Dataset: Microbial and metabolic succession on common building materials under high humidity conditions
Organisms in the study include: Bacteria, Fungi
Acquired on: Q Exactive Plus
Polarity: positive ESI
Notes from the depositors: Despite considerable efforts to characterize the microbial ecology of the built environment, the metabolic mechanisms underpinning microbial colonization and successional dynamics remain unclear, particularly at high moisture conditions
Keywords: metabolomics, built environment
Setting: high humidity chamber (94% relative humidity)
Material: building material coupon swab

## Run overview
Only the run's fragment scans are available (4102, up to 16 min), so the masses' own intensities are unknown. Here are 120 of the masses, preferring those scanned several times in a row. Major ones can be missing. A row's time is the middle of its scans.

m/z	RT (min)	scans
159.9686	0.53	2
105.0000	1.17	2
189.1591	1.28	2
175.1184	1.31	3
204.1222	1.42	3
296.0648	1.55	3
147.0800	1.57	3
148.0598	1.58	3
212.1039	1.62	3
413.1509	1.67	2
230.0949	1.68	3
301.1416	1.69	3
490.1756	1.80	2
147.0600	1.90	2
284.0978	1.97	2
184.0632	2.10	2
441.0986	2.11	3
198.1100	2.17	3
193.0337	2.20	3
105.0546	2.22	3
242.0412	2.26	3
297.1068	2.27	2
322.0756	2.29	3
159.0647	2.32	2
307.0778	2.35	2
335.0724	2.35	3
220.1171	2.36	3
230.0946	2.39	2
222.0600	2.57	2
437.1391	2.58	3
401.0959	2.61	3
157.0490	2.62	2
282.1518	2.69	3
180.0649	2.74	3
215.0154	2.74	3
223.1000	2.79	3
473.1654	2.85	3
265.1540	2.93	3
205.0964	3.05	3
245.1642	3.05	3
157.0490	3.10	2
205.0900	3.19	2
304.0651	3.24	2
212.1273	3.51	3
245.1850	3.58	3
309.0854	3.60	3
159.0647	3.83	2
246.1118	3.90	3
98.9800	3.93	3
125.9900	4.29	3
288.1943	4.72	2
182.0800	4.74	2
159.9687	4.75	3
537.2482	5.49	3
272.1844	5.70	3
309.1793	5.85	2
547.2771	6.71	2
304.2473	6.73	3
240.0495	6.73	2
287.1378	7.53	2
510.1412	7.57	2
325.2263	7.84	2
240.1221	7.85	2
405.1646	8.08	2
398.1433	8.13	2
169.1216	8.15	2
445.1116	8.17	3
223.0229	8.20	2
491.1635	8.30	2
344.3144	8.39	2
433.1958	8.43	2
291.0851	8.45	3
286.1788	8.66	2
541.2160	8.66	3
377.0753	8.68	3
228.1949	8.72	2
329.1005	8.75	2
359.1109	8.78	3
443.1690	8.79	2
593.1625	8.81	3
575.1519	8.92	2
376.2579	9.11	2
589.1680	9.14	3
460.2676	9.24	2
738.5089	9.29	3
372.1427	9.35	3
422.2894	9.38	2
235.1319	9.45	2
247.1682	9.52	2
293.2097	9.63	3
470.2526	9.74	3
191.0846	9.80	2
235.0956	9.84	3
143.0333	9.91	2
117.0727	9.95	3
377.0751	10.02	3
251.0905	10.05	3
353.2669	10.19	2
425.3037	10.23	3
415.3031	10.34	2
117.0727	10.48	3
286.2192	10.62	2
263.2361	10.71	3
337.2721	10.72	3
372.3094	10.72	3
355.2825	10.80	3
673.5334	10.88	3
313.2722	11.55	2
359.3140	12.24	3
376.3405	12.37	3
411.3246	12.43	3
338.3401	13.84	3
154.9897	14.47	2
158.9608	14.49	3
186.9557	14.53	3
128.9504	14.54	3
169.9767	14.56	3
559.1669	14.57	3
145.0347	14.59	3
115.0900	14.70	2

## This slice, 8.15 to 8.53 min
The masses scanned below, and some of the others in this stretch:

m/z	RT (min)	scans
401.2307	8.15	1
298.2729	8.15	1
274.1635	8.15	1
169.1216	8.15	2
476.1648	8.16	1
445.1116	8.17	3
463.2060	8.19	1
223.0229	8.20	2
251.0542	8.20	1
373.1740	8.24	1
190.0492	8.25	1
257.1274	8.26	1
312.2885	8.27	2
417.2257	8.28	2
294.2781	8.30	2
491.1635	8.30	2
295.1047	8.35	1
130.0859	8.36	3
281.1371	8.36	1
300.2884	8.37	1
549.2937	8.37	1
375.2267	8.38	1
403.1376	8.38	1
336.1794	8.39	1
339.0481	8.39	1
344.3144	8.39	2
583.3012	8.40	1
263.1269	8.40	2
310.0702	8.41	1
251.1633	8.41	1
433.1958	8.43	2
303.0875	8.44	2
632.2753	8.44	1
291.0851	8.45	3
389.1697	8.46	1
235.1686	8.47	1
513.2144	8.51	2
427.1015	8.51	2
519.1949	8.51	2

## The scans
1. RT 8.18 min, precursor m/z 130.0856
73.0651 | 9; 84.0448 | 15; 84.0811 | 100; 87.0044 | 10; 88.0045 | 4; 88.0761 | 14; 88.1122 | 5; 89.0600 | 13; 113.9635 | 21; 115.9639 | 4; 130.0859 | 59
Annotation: Likely formula C6H11NO2 ([M+H]+, ion C6H12NO2+). Estimated probability 0.98. Class: Carboxylic acids and derivatives.
Structure candidates for C6H11NO2 [M+H]+, most likely first:
  Pipecolic acid, O=C(O)C1CCCCN1 19%
  cycloleucine, NC1(C(=O)O)CCCC1 7%
  N-Methyl-L-proline, CN1CCCC1C(=O)O 4%
  2-iminohexanoic acid, CCCCC(=N)C(=O)O 4%
  none of these 66%
Peaks:
  m/z 73.0651 C4H9O+ (C2H3NO lost)
  m/z 84.0448 C4H6NO+ (C2H6O lost)
  m/z 84.0811 C5H10N+ (CH2O2 lost)
  m/z 88.0761 C4H10NO+ (C2H2O lost)
  m/z 89.0600 C4H9O2+ (C2H3N lost)
  m/z 130.0859 C6H12NO2+ precursor

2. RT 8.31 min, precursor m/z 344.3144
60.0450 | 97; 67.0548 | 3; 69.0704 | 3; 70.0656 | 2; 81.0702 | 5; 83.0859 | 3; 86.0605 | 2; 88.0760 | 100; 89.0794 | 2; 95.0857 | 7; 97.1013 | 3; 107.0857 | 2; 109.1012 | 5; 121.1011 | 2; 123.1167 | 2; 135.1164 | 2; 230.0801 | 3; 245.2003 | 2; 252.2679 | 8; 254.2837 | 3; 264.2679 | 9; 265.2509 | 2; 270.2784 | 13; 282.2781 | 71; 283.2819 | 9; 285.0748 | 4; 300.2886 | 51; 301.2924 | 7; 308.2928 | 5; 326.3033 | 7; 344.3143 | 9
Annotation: Likely formula C20H41NO3 ([M+H]+, ion C20H42NO3+). Estimated probability 0.70.
Structure candidates for C20H41NO3 [M+H]+, most likely first:
  4-(hydroxymethyl)-2-methyl-6-tetradecyl-1,3-oxazinan-5-ol, CCCCCCCCCCCCCCC1OC(C)NC(CO)C1O 39%
  none of these 61%
Peaks:
  m/z 60.0450 C2H6NO+
  m/z 81.0702 C6H9+
  m/z 88.0760 C4H10NO+
  m/z 95.0857 C7H11+
  m/z 109.1012 C8H13+
  m/z 252.2679 C17H34N+ (C3H8O3 lost)
  m/z 264.2679 C18H34N+
  m/z 270.2784 C17H36NO+ (C3H6O2 lost)
  m/z 282.2781 C18H36NO+ (C2H6O2 lost)
  m/z 300.2886 C18H38NO2+ (C2H4O lost)
  m/z 308.2928 C20H38NO+ (2 H2O lost)
  m/z 326.3033 C20H40NO2+ (H2O lost)
  m/z 344.3143 C20H42NO3+ precursor

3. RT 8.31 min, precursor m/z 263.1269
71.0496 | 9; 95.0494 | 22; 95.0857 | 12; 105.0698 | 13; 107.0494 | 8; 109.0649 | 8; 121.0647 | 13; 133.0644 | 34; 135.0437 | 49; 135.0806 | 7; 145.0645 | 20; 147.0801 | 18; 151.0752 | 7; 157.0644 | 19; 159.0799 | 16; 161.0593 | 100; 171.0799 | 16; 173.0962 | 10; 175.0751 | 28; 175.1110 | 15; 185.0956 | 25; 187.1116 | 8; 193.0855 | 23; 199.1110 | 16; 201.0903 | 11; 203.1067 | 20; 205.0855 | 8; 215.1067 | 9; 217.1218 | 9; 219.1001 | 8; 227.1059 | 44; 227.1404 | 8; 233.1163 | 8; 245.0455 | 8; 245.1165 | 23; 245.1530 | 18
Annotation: Ion formula C15H19O4+; adduct and structure open. Estimated probability 1.00.
Peaks:
  m/z 71.0496 C4H7O+ (C11H12O3 lost)
  m/z 95.0494 C6H7O+ (C9H12O3 lost)
  m/z 95.0857 C7H11+ (C8H8O4 lost)
  m/z 105.0698 C8H9+ (C7H10O4 lost)
  m/z 107.0494 C7H7O+ (C8H12O3 lost)
  m/z 109.0649 C7H9O+ (C8H10O3 lost)
  m/z 121.0647 C8H9O+ (C7H10O3 lost)
  m/z 133.0644 C9H9O+ (C6H10O3 lost)
  m/z 135.0437 C8H7O2+ (C7H12O2 lost)
  m/z 135.0806 C9H11O+ (C6H8O3 lost)
  m/z 145.0645 C10H9O+ (C5H10O3 lost)
  m/z 147.0801 C10H11O+ (C5H8O3 lost)
  m/z 151.0752 C9H11O2+ (C6H8O2 lost)
  m/z 157.0644 C11H9O+ (C4H10O3 lost)
  m/z 159.0799 C11H11O+ (C4H8O3 lost)
  m/z 161.0593 C10H9O2+ (C5H10O2 lost)
  m/z 171.0799 C12H11O+ (C3H8O3 lost)
  m/z 173.0962 C12H13O+ (C3H6O3 lost)
  m/z 175.0751 C11H11O2+ (C4H8O2 lost)
  m/z 175.1110 C12H15O+ (C3H4O3 lost)
  m/z 185.0956 C13H13O+ (C2H6O3 lost)
  m/z 187.1116 C13H15O+ (C2H4O3 lost)
  m/z 193.0855 C11H13O3+ (C4H6O lost)
  m/z 199.1110 C14H15O+ (CH2O2 + H2O lost)
  m/z 201.0903 C13H13O2+ (C2H6O2 lost)
  m/z 203.1067 C13H15O2+ (C2H4O2 lost)
  m/z 205.0855 C12H13O3+ (C3H6O lost)
  m/z 215.1067 C14H15O2+ (CH4O2 lost)
  m/z 217.1218 C14H17O2+ (CH2O2 lost)
  m/z 227.1059 C15H15O2+ (2 H2O lost)
  m/z 233.1163 C14H17O3+ (CH2O lost)
  m/z 245.1165 C15H17O3+ (H2O lost)

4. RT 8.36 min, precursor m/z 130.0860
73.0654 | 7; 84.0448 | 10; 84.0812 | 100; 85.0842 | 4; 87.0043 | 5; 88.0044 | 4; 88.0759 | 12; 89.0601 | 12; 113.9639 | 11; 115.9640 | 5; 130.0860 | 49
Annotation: Likely formula C6H11NO2 ([M+H]+, ion C6H12NO2+). Estimated probability 0.98. Class: Carboxylic acids and derivatives.
Structure candidates for C6H11NO2 [M+H]+, most likely first:
  Pipecolic acid, O=C(O)C1CCCCN1 19%
  cycloleucine, NC1(C(=O)O)CCCC1 7%
  N-Methyl-L-proline, CN1CCCC1C(=O)O 4%
  2-iminohexanoic acid, CCCCC(=N)C(=O)O 4%
  none of these 66%
Peaks:
  m/z 73.0654 C4H9O+ (C2H3NO lost)
  m/z 84.0448 C4H6NO+ (C2H6O lost)
  m/z 84.0812 C5H10N+ (CH2O2 lost)
  m/z 88.0759 C4H10NO+ (C2H2O lost)
  m/z 89.0601 C4H9O2+ (C2H3N lost)
  m/z 130.0860 C6H12NO2+ precursor

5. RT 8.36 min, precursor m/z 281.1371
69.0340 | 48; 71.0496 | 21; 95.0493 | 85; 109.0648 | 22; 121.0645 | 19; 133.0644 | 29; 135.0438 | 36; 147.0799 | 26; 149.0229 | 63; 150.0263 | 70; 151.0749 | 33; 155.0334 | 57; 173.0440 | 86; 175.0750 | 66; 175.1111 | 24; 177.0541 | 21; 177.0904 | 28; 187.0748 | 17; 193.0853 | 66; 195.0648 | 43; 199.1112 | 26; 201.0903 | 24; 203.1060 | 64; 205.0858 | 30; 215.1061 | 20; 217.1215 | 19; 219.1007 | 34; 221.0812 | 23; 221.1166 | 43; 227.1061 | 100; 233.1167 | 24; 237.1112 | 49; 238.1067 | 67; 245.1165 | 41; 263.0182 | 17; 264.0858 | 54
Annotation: Likely formula C15H20O5 ([M+H]+, ion C15H21O5+). Estimated probability 0.92.
Peaks:
  m/z 69.0340 C4H5O+
  m/z 71.0496 C4H7O+
  m/z 95.0493 C6H7O+ (C9H14O4 lost)
  m/z 109.0648 C7H9O+ (C8H12O4 lost)
  m/z 121.0645 C8H9O+ (C7H12O4 lost)
  m/z 133.0644 C9H9O+ (C6H12O4 lost)
  m/z 135.0438 C8H7O2+ (C7H14O3 lost)
  m/z 147.0799 C10H11O+ (C5H10O4 lost)
  m/z 149.0229 C8H5O3+ (C7H16O2 lost)
  m/z 151.0749 C9H11O2+ (C6H10O3 lost)
  m/z 155.0334 C7H7O4+ (C8H14O lost)
  m/z 173.0440 C7H9O5+ (C8H12 lost)
  m/z 175.0750 C11H11O2+ (C4H10O3 lost)
  m/z 175.1111 C12H15O+ (C3H6O4 lost)
  m/z 177.0541 C10H9O3+ (C5H12O2 lost)
  m/z 177.0904 C11H13O2+ (C4H8O3 lost)
  m/z 187.0748 C12H11O2+
  m/z 193.0853 C11H13O3+ (C4H8O2 lost)
  m/z 195.0648 C10H11O4+ (C5H10O lost)
  m/z 199.1112 C14H15O+
  m/z 201.0903 C13H13O2+
  m/z 203.1060 C13H15O2+ (C2H6O3 lost)
  m/z 205.0858 C12H13O3+ (C3H8O2 lost)
  m/z 215.1061 C14H15O2+
  m/z 217.1215 C14H17O2+ (CH2O2 + H2O lost)
  m/z 219.1007 C13H15O3+ (C2H6O2 lost)
  m/z 221.0812 C12H13O4+ (C3H8O lost)
  m/z 221.1166 C13H17O3+ (C2H4O2 lost)
  m/z 227.1061 C15H15O2+ (3 H2O lost)
  m/z 233.1167 C14H17O3+ (CH4O2 lost)
  m/z 237.1112 C13H17O4+ (C2H4O lost)
  m/z 245.1165 C15H17O3+ (2 H2O lost)

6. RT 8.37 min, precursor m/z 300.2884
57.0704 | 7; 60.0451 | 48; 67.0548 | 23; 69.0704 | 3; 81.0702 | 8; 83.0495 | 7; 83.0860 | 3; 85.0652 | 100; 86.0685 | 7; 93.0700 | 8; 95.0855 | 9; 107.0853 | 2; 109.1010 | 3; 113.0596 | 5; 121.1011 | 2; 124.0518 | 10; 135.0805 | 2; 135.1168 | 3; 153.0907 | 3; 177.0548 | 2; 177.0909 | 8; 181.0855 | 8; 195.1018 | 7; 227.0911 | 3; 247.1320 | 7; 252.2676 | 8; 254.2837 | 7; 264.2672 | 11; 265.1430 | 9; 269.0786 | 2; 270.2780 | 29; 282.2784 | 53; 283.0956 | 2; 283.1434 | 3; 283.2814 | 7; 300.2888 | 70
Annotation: Ion formula C18H38NO2+; adduct and structure open. Estimated probability 0.99.
Peaks:
  m/z 57.0704 C4H9+
  m/z 60.0451 C2H6NO+
  m/z 67.0548 C5H7+
  m/z 81.0702 C6H9+
  m/z 83.0495 C5H7O+
  m/z 85.0652 C5H9O+
  m/z 93.0700 C7H9+
  m/z 95.0855 C7H11+
  m/z 113.0596 C6H9O2+
  m/z 252.2676 C17H34N+ (CH4O2 lost)
  m/z 254.2837 C17H36N+ (CH2O2 lost)
  m/z 264.2672 C18H34N+ (2 H2O lost)
  m/z 270.2780 C17H36NO+ (CH2O lost)
  m/z 282.2784 C18H36NO+ (H2O lost)
  m/z 300.2888 C18H38NO2+ precursor

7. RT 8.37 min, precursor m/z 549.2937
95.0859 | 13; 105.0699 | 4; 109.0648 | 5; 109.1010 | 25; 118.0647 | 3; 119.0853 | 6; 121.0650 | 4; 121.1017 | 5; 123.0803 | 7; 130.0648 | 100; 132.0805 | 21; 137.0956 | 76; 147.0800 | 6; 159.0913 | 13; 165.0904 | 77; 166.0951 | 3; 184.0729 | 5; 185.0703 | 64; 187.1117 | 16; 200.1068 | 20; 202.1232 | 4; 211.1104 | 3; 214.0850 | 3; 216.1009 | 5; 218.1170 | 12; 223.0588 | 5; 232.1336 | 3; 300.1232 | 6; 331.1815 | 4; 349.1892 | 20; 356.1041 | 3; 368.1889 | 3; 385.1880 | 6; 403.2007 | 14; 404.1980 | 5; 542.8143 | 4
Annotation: Likely formula C32H40N2O6 ([M+H]+, ion C32H41N2O6+). Estimated probability 0.97.
Structure candidates for C32H40N2O6 [M+H]+, most likely first:
  cytoglobosin H, CC1=CC(C)CC=CC2C(O)C(C)(O)C(C)C3C(Cc4c[nH]c5ccccc45)NC(=O)C23C(=O)CCC(O)C1=O 12%
  none of these 88%
Peaks:
  m/z 95.0859 C7H11+
  m/z 109.0648 C7H9O+
  m/z 109.1010 C8H13+
  m/z 119.0853 C9H11+
  m/z 121.1017 C9H13+
  m/z 123.0803 C8H11O+
  m/z 130.0648 C9H8N+
  m/z 132.0805 C9H10N+
  m/z 137.0956 C9H13O+
  m/z 147.0800 C10H11O+
  m/z 159.0913 C10H11N2+
  m/z 165.0904 C10H13O2+
  m/z 185.0703 C11H9N2O+
  m/z 187.1117 C13H15O+
  m/z 200.1068 C13H14NO+
  m/z 202.1232 C13H16NO+
  m/z 216.1009 C13H14NO2+
  m/z 218.1170 C13H16NO2+
  m/z 223.0588 C11H11O5+
  m/z 300.1232 C17H18NO4+
  m/z 349.1892 C22H25N2O2+
  m/z 403.2007 C25H27N2O3+ (C7H14O3 lost)

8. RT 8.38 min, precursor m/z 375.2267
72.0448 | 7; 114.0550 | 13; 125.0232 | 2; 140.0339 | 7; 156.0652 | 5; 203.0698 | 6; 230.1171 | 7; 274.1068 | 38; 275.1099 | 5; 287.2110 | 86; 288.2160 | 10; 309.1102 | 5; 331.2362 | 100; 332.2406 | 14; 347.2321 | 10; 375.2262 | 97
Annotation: Tentative formulas, best first: C21H31N2O4+, score 0.57. If right, neutral C21H30N2O4, [M+H]+. Assuming C21H31N2O4+: peaks explained: 347.2321 C20H31N2O3+, 331.2362 C20H31N2O2+, 287.2110 C18H27N2O+, 274.1068 C15H16NO4+, 230.1171 C14H16NO2+, 203.0698 C12H11O3+, 156.0652 C7H10NO3+, 140.0339 C6H6NO3+, 114.0550 C5H8NO2+, 72.0448 C3H6NO+. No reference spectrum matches.

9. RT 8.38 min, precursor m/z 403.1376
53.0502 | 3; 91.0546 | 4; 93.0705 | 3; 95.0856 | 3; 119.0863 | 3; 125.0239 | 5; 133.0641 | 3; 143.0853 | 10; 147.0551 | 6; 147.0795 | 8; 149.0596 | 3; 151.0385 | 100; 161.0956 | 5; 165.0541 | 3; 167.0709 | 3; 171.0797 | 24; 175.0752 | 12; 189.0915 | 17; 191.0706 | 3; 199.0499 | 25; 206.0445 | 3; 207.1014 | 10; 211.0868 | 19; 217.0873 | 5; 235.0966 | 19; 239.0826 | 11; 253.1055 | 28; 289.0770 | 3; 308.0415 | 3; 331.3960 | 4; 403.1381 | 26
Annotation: Likely formula C21H22O8 ([M+H]+, ion C21H23O8+). Estimated probability 0.96.
Peaks:
  m/z 125.0239 C6H5O3+
  m/z 143.0853 C11H11+
  m/z 147.0795 C10H11O+
  m/z 151.0385 C8H7O3+
  m/z 161.0956 C11H13O+
  m/z 171.0797 C12H11O+
  m/z 175.0752 C11H11O2+
  m/z 189.0915 C12H13O2+
  m/z 207.1014 C12H15O3+ (C9H8O5 lost)
  m/z 235.0966 C13H15O4+ (C8H8O4 lost)
  m/z 253.1055 C13H17O5+ (C8H6O3 lost)
  m/z 403.1381 C21H23O8+ precursor

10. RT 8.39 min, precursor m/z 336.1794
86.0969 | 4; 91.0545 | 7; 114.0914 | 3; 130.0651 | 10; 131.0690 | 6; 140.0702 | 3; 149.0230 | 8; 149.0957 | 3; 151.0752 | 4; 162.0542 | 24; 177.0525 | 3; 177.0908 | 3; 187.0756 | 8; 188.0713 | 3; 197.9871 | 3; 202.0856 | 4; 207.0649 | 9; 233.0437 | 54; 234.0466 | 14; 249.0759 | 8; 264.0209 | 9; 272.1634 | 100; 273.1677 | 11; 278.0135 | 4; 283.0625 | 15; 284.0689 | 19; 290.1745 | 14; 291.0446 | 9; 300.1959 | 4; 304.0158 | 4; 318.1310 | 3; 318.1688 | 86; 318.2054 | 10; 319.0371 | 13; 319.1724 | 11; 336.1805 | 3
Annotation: Ion formula C18H26NO5+; adduct and structure open. Estimated probability 0.97.
Peaks:
  m/z 86.0969 C5H12N+
  m/z 91.0545 C7H7+
  m/z 130.0651 C9H8N+
  m/z 149.0230 C8H5O3+ (C10H21NO2 lost)
  m/z 162.0542 C9H8NO2+ (C9H18O3 lost)
  m/z 187.0756 C12H11O2+ (C6H15NO3 lost)
  m/z 202.0856 C12H12NO2+ (C6H14O3 lost)
  m/z 207.0649 C11H11O4+ (C7H15NO lost)
  m/z 249.0759 C13H13O5+ (C5H13N lost)
  m/z 272.1634 C17H22NO2+ (CH2O2 + H2O lost)
  m/z 290.1745 C17H24NO3+ (CH2O2 lost)
  m/z 318.1688 C18H24NO4+ (H2O lost)
  m/z 336.1805 C18H26NO5+ precursor

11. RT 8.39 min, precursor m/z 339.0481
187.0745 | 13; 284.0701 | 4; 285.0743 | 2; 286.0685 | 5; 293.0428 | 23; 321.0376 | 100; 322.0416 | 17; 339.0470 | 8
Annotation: Ion formula probably C18H11O7+. Estimated probability 0.68.
Peaks:
  m/z 293.0428 C17H9O5+ (CH2O2 lost)
  m/z 339.0470 C18H11O7+ precursor

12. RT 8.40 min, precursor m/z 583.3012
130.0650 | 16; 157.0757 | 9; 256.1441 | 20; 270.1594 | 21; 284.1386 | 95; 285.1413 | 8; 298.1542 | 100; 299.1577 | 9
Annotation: Ion formula C33H39N6O4+; adduct and structure open. Estimated probability 1.00. Class: Indoles and derivatives.
Peaks:
  m/z 130.0650 C9H8N+
  m/z 157.0757 C10H9N2+
  m/z 256.1441 C15H18N3O+
  m/z 270.1594 C16H20N3O+
  m/z 284.1386 C16H18N3O2+
  m/z 298.1542 C17H20N3O2+

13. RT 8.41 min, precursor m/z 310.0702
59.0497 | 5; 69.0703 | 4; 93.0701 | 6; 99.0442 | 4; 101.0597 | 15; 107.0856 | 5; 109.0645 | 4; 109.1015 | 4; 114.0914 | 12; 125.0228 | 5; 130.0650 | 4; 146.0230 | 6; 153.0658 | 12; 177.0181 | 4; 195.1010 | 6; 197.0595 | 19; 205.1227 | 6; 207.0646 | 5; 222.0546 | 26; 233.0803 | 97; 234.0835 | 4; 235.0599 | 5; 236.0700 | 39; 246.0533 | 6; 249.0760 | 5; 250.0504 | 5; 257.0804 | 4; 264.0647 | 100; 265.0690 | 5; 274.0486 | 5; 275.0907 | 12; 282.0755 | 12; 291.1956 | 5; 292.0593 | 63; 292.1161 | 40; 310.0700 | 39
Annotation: Likely formula C17H11NO5 ([M+H]+, ion C17H12NO5+). Estimated probability 0.70.
Peaks:
  m/z 125.0228 C6H5O3+ (C11H7NO2 lost)
  m/z 130.0650 C9H8N+ (C8H4O5 lost)
  m/z 197.0595 C13H9O2+ (C4H3NO3 lost)
  m/z 222.0546 C14H8NO2+ (C3H4O3 lost)
  m/z 236.0700 C15H10NO2+ (C2H2O3 lost)
  m/z 250.0504 C15H8NO3+ (C2H4O2 lost)
  m/z 264.0647 C16H10NO3+ (CH2O2 lost)
  m/z 282.0755 C16H12NO4+ (CO lost)
  m/z 292.0593 C17H10NO4+ (H2O lost)
  m/z 310.0700 C17H12NO5+ precursor

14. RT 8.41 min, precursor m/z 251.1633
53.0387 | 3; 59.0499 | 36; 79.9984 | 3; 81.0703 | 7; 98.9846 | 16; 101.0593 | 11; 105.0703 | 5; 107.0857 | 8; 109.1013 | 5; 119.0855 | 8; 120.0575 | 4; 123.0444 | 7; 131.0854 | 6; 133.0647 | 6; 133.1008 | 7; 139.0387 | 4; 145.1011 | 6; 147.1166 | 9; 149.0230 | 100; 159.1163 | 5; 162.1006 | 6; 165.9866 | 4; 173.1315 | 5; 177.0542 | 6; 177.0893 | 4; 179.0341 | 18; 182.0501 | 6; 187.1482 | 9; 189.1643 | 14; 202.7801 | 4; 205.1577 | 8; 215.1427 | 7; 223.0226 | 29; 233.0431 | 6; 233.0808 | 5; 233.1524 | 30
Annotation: Ion formula C15H23O3+; adduct and structure open. Much of the strong signal is not assigned to this ion.

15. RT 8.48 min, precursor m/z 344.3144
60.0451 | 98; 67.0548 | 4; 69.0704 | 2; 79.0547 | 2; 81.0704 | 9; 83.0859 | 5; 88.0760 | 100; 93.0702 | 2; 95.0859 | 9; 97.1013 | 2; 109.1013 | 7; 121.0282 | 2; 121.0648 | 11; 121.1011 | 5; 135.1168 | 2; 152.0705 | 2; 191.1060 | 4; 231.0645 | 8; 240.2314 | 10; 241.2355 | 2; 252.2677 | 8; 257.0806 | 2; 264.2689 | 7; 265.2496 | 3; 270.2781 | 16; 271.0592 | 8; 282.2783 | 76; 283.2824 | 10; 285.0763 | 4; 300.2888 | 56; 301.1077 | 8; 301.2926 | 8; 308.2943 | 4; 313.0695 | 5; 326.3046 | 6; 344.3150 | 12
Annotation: Ion formula C20H42NO3+; adduct and structure open. Estimated probability 0.98.
Peaks:
  m/z 60.0451 C2H6NO+
  m/z 81.0704 C6H9+
  m/z 83.0859 C6H11+
  m/z 88.0760 C4H10NO+
  m/z 95.0859 C7H11+
  m/z 109.1013 C8H13+
  m/z 121.0648 C8H9O+
  m/z 121.1011 C9H13+
  m/z 240.2314 C15H30NO+ (C5H12O2 lost)
  m/z 252.2677 C17H34N+ (C3H8O3 lost)
  m/z 264.2689 C18H34N+
  m/z 270.2781 C17H36NO+ (C3H6O2 lost)
  m/z 282.2783 C18H36NO+ (C2H6O2 lost)
  m/z 300.2888 C18H38NO2+ (C2H4O lost)
  m/z 308.2943 C20H38NO+ (2 H2O lost)
  m/z 326.3046 C20H40NO2+ (H2O lost)
  m/z 344.3150 C20H42NO3+ precursor

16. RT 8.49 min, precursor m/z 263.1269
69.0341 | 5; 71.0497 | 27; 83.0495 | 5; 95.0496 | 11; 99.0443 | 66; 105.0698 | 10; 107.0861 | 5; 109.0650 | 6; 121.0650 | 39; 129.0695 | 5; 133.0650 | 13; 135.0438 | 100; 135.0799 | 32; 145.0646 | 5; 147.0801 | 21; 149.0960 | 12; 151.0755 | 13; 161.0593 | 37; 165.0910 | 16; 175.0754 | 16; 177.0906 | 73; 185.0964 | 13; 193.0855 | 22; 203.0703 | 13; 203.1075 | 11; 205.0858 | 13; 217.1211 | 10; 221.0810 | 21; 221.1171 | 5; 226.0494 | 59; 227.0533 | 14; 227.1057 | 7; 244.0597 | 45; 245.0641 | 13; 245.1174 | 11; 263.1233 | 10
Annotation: Ion formula C15H19O4+; adduct and structure open. Estimated probability 0.99.
Peaks:
  m/z 69.0341 C4H5O+ (C11H14O3 lost)
  m/z 71.0497 C4H7O+ (C11H12O3 lost)
  m/z 83.0495 C5H7O+ (C10H12O3 lost)
  m/z 95.0496 C6H7O+ (C9H12O3 lost)
  m/z 99.0443 C5H7O2+ (C10H12O2 lost)
  m/z 105.0698 C8H9+ (C7H10O4 lost)
  m/z 107.0861 C8H11+ (C7H8O4 lost)
  m/z 109.0650 C7H9O+ (C8H10O3 lost)
  m/z 121.0650 C8H9O+ (C7H10O3 lost)
  m/z 129.0695 C10H9+ (C5H10O4 lost)
  m/z 133.0650 C9H9O+ (C6H10O3 lost)
  m/z 135.0438 C8H7O2+ (C7H12O2 lost)
  m/z 135.0799 C9H11O+ (C6H8O3 lost)
  m/z 145.0646 C10H9O+ (C5H10O3 lost)
  m/z 147.0801 C10H11O+ (C5H8O3 lost)
  m/z 149.0960 C10H13O+ (C5H6O3 lost)
  m/z 151.0755 C9H11O2+ (C6H8O2 lost)
  m/z 161.0593 C10H9O2+ (C5H10O2 lost)
  m/z 165.0910 C10H13O2+ (C5H6O2 lost)
  m/z 175.0754 C11H11O2+ (C4H8O2 lost)
  m/z 177.0906 C11H13O2+ (C4H6O2 lost)
  m/z 185.0964 C13H13O+ (C2H6O3 lost)
  m/z 193.0855 C11H13O3+ (C4H6O lost)
  m/z 203.0703 C12H11O3+ (C3H8O lost)
  m/z 205.0858 C12H13O3+ (C3H6O lost)
  m/z 217.1211 C14H17O2+ (CH2O2 lost)
  m/z 221.0810 C12H13O4+ (C3H6 lost)
  m/z 221.1171 C13H17O3+ (C2H2O lost)
  m/z 227.1057 C15H15O2+ (2 H2O lost)
  m/z 245.1174 C15H17O3+ (H2O lost)

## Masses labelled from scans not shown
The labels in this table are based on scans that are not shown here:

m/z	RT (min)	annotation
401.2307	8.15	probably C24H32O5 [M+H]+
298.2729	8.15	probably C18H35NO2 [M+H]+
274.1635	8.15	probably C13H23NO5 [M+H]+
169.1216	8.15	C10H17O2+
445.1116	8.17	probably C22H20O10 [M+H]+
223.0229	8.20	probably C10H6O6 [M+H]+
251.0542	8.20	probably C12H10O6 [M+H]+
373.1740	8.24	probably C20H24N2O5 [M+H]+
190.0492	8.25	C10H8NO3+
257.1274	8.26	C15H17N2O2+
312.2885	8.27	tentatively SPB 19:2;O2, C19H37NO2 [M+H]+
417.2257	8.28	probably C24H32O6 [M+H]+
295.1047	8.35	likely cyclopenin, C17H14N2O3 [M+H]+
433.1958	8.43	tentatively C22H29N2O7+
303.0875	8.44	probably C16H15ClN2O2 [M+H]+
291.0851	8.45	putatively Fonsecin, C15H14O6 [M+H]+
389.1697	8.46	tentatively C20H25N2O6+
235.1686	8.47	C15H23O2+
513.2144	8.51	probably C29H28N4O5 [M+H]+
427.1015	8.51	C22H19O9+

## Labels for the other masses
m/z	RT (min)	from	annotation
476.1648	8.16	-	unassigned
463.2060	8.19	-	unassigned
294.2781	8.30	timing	probably [M+H-H2O]+ of the molecule that gives 312.2885 (tentatively SPB 19:2;O2)
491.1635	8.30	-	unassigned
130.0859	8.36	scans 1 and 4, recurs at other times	probably C6H11NO2 [M+H]+ (perhaps background, or a peak's tail)
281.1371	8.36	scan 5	probably C15H20O5 [M+H]+
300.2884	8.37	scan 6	C18H38NO2+
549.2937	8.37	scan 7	probably C32H40N2O6 [M+H]+
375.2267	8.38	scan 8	unassigned
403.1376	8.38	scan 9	probably C21H22O8 [M+H]+
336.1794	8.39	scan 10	C18H26NO5+
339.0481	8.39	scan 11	tentatively C18H11O7+
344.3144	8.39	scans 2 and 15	probably C20H41NO3 [M+H]+
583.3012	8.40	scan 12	C33H39N6O4+
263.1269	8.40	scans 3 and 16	C15H19O4+
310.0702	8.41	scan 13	probably C17H11NO5 [M+H]+
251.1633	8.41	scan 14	probably C15H23O3+ (the spectrum may be mixed)
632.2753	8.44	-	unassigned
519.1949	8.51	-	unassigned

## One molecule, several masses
- At 8.27 min, 2 masses probably come from one molecule, tentatively SPB 19:2;O2 (C19H37NO2): 312.2885 [M+H]+ and 294.2781 [M+H-H2O]+.